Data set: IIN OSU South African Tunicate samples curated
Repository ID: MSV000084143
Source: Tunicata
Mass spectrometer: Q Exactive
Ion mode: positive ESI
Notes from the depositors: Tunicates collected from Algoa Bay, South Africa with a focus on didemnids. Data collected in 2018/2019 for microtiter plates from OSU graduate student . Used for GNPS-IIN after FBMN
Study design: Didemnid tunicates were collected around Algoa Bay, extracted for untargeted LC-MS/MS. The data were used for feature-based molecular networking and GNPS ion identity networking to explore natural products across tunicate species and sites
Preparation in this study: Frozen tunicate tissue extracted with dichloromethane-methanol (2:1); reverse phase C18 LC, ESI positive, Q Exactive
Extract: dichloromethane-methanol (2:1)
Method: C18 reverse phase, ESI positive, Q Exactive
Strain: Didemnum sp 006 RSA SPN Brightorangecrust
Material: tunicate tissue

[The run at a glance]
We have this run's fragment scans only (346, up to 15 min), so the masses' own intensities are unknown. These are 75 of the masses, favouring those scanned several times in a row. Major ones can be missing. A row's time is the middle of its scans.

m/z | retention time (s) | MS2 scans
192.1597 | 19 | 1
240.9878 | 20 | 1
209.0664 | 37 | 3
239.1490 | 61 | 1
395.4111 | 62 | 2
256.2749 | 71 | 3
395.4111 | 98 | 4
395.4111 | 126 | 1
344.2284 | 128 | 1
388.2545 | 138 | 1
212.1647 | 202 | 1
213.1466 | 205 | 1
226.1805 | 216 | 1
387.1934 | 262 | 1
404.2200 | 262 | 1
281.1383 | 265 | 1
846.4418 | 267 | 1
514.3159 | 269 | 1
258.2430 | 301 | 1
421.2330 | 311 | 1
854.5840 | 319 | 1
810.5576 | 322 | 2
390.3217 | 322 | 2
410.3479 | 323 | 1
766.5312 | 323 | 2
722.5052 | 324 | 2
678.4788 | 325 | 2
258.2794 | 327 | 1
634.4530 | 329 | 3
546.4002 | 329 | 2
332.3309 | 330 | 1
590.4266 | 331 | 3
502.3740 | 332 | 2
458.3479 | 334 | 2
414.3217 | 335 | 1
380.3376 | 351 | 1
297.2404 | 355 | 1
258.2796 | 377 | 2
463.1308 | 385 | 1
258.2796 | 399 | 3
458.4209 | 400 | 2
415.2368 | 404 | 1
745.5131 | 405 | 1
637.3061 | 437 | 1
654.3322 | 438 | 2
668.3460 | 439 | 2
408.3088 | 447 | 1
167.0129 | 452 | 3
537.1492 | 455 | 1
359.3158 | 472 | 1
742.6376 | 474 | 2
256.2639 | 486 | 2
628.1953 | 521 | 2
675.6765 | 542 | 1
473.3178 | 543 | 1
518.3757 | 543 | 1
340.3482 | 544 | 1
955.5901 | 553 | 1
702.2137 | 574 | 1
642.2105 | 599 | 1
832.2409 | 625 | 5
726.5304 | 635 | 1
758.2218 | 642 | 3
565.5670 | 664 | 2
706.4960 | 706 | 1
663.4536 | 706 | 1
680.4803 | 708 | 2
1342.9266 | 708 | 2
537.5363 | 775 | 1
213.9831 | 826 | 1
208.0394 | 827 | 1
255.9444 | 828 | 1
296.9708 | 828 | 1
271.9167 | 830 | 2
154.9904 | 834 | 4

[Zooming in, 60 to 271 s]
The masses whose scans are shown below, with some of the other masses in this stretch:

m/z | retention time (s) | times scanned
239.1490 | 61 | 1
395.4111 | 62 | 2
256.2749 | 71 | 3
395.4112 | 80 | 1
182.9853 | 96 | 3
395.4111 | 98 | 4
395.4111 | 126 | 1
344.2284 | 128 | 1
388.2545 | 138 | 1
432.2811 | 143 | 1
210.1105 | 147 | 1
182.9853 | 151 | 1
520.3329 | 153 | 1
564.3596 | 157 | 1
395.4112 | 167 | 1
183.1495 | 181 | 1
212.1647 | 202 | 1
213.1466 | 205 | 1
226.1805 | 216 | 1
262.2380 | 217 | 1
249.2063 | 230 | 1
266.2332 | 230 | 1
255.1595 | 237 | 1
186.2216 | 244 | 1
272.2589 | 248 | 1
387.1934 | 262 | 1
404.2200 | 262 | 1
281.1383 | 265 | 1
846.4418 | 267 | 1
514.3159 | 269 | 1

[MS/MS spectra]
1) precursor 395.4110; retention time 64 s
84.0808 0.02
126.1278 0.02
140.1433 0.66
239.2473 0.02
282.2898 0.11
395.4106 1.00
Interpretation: Likely HALS: 61260-55-7, CC1(C)CC(NCCCCCCNC2CC(C)(C)NC(C)(C)C2)CC(C)(C)N1 (C24H50N4, [M+H]+).
Possible structures for C24H50N4 [M+H]+ (probability): HALS: 61260-55-7, CC1(C)CC(NCCCCCCNC2CC(C)(C)NC(C)(C)C2)CC(C)(C)N1, p=0.74; CC1NC(C)(C)CC(NCCCCCCNC2CC(C)(C)NC(C)C2C)C1C, p=0.05; none of these, p=0.21
Fragment ions: m/z 395.4106 C24H51N4+ precursor; m/z 282.2898 C17H36N3+; m/z 140.1433 C9H18N+

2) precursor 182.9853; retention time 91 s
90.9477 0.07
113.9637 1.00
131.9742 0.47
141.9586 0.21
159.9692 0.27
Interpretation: Likely inorganic or metal-containing ion.

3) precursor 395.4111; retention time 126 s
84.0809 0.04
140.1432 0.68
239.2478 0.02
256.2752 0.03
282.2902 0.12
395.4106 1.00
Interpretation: Likely HALS: 61260-55-7, CC1(C)CC(NCCCCCCNC2CC(C)(C)NC(C)(C)C2)CC(C)(C)N1 (C24H50N4, [M+H]+).
Possible structures for C24H50N4 [M+H]+ (probability): HALS: 61260-55-7, CC1(C)CC(NCCCCCCNC2CC(C)(C)NC(C)(C)C2)CC(C)(C)N1, p=0.74; CC1NC(C)(C)CC(NCCCCCCNC2CC(C)(C)NC(C)C2C)C1C, p=0.05; none of these, p=0.21
Fragment ions: m/z 395.4106 C24H51N4+ precursor; m/z 282.2902 C17H36N3+; m/z 140.1432 C9H18N+; m/z 84.0809 C5H10N+ tetrahydropyridinium (piperidine type)

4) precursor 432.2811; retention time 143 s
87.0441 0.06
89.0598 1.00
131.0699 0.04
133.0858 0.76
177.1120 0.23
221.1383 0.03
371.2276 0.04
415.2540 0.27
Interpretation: Likely Nonaethylene glycol, OCCOCCOCCOCCOCCOCCOCCOCCOCCO (C18H38O10, [M+NH4]+). Class: Organooxygen compounds.
Possible structures for C18H38O10 [M+NH4]+ (probability): Nonaethylene glycol, OCCOCCOCCOCCOCCOCCOCCOCCOCCO, p=0.88; none of these, p=0.12
Fragment ions: m/z 415.2540 C18H39O10+; m/z 177.1120 C8H17O4+; m/z 133.0858 C6H13O3+; m/z 89.0598 C4H9O2+; m/z 87.0441 C4H7O2+

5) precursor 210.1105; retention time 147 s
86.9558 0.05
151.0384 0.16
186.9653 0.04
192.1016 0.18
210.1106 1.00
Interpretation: Composition C9H17NNaO3+; not identified further. This ion alone may not settle the call.

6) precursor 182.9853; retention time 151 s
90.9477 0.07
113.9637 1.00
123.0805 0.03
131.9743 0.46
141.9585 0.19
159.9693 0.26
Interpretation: Likely inorganic or metal-containing ion.

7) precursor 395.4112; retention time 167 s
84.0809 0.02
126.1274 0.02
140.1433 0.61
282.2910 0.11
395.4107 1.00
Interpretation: Likely HALS: 61260-55-7, CC1(C)CC(NCCCCCCNC2CC(C)(C)NC(C)(C)C2)CC(C)(C)N1 (C24H50N4, [M+H]+).
Possible structures for C24H50N4 [M+H]+ (probability): HALS: 61260-55-7, CC1(C)CC(NCCCCCCNC2CC(C)(C)NC(C)(C)C2)CC(C)(C)N1, p=0.74; CC1NC(C)(C)CC(NCCCCCCNC2CC(C)(C)NC(C)C2C)C1C, p=0.05; none of these, p=0.21
Fragment ions: m/z 395.4107 C24H51N4+ precursor; m/z 282.2910 C17H36N3+; m/z 140.1433 C9H18N+

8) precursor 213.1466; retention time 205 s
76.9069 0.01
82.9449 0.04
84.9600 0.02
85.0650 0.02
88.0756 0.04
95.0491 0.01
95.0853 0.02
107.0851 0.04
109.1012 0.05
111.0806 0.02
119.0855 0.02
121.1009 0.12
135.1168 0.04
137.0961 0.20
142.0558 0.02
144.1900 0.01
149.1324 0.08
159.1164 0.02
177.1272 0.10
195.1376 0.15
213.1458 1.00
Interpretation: By mass alone: 149.1324 C11H17+, 137.0961 C9H13O+, 135.1168 C10H15+, 121.1009 C9H13+, 109.1012 C8H13+, 107.0851 C8H11+, 95.0853 C7H11+, 95.0491 C6H7O+. No formula scored well. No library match.

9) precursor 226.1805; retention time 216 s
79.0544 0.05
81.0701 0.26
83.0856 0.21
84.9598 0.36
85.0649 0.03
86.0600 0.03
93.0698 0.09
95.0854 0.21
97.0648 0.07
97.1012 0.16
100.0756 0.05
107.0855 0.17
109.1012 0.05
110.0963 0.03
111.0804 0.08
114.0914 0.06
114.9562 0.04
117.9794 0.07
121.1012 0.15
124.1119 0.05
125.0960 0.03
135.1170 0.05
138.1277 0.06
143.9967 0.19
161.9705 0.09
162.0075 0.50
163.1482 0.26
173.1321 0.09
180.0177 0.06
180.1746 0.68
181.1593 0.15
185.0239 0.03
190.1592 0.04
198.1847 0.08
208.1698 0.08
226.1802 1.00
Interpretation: Best ion formula, uncertain: C13H24NO2+.
Fragment ions: m/z 226.1802 C13H24NO2+ precursor; m/z 208.1698 C13H22NO+; m/z 198.1847 C12H24NO+; m/z 190.1592 C13H20N+; m/z 181.1593 C12H21O+; m/z 180.1746 C12H22N+; m/z 173.1321 C13H17+; m/z 163.1482 C12H19+; m/z 138.1277 C9H16N+; m/z 135.1170 C10H15+; m/z 125.0960 C8H13O+; m/z 124.1119 C8H14N+; m/z 121.1012 C9H13+; m/z 114.0914 C6H12NO+; m/z 111.0804 C7H11O+; m/z 110.0963 C7H12N+; m/z 109.1012 C8H13+; m/z 107.0855 C8H11+; m/z 100.0756 C5H10NO+; m/z 97.1012 C7H13+; m/z 97.0648 C6H9O+; m/z 95.0854 C7H11+; m/z 93.0698 C7H9+; m/z 86.0600 C4H8NO+; m/z 85.0649 C5H9O+; m/z 83.0856 C6H11+; m/z 81.0701 C6H9+; m/z 79.0544 C6H7+

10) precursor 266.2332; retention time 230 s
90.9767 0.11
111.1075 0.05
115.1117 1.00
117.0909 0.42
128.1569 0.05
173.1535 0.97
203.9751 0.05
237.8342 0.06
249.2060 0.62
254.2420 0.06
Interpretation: [M+NH4]+ of C13H28O4; best candidate, uncertain: Tri(propylene glycol) butyl ether, CCCCOCC(C)OCC(C)OCC(C)O. Class: Organooxygen compounds.
Possible structures for C13H28O4 [M+NH4]+ (probability): Tri(propylene glycol) butyl ether, CCCCOCC(C)OCC(C)OCC(C)O, p=0.70; 3-[3-(3-butoxypropoxy)propoxy]propan-1-ol, CCCCOCCCOCCCOCCCO, p=0.08; none of these, p=0.22
Fragment ions: m/z 249.2060 C13H29O4+; m/z 173.1535 C10H21O2+; m/z 117.0909 C6H13O2+; m/z 115.1117 C7H15O+

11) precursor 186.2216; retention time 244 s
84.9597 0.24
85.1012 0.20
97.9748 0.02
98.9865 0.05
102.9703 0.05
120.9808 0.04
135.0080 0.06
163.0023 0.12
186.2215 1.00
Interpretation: Composition C12H28N+; not identified further.

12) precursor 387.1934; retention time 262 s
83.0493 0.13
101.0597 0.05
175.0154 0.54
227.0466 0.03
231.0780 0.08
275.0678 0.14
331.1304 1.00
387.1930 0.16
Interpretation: Mass differences fit C4H8 to 331.1304. Candidate ion formulas, none certain: C19H32O6P+ 0.56; C24H28NaO3+ 0.09. Assuming C19H32O6P+: assigned ions: 331.1304 C15H24O6P+, 275.0678 C11H16O6P+, 231.0780 C10H16O4P+, 175.0154 C6H8O4P+, 101.0597 C5H9O2+, 83.0493 C5H7O+. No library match.

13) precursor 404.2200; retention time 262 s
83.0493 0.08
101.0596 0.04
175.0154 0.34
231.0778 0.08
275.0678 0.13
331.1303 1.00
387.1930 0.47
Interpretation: Likely metal adduct ion.

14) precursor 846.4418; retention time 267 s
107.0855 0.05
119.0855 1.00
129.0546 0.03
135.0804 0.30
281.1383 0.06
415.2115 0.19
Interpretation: By mass alone: 135.0804 C9H11O+, 119.0855 C9H11+, 107.0855 C8H11+. No formula scored well. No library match.

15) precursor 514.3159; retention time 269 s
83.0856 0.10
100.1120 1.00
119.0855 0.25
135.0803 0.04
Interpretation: Best ion formula, uncertain: C30H44NO6+.
Fragment ions: m/z 135.0803 C9H11O+; m/z 119.0855 C9H11+; m/z 100.1120 C6H14N+; m/z 83.0856 C6H11+

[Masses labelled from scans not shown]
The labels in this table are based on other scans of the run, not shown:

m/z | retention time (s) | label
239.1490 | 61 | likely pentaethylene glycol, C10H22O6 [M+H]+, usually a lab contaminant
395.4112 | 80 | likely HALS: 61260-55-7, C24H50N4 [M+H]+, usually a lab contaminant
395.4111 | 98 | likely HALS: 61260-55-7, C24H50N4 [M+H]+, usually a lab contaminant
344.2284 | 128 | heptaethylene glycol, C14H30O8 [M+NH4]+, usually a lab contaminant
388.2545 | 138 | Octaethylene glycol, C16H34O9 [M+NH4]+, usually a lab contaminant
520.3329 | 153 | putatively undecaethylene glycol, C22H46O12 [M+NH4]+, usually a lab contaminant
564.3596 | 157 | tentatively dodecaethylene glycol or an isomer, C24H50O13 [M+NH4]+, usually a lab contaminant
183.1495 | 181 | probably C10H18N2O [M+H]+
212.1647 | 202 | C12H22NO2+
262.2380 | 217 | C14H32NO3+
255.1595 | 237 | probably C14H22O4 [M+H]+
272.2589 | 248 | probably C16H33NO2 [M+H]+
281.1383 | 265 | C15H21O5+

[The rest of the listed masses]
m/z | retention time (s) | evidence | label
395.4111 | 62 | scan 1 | likely HALS: 61260-55-7, C24H50N4 [M+H]+, usually a lab contaminant
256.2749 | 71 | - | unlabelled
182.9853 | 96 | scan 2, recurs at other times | probably an inorganic or metal-containing ion (perhaps background, or a peak's tail)
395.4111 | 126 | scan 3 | likely HALS: 61260-55-7, C24H50N4 [M+H]+, usually a lab contaminant
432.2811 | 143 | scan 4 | likely Nonaethylene glycol, C18H38O10 [M+NH4]+, usually a lab contaminant
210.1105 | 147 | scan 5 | probably C9H17NNaO3+
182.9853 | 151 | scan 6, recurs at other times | probably an inorganic or metal-containing ion (perhaps background, or a peak's tail)
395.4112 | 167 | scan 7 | likely HALS: 61260-55-7, C24H50N4 [M+H]+, usually a lab contaminant
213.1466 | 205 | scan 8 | unlabelled
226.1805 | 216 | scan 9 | tentatively C13H24NO2+
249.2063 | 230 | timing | probably [M+H]+ of the molecule that gives 266.2332 (tentatively Tri(propylene glycol) butyl ether), usually a lab contaminant
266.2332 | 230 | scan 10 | tentatively Tri(propylene glycol) butyl ether, C13H28O4 [M+NH4]+, usually a lab contaminant
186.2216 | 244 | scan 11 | probably C12H28N+
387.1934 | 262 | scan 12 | unlabelled
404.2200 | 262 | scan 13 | probably a metal adduct ion
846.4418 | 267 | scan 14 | unlabelled
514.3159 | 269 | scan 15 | tentatively C30H44NO6+

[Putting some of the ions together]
- At 230 s, 2 masses probably come from one molecule, tentatively Tri(propylene glycol) butyl ether (C13H28O4), usually a lab contaminant: 266.2332 [M+NH4]+ and 249.2063 [M+H]+.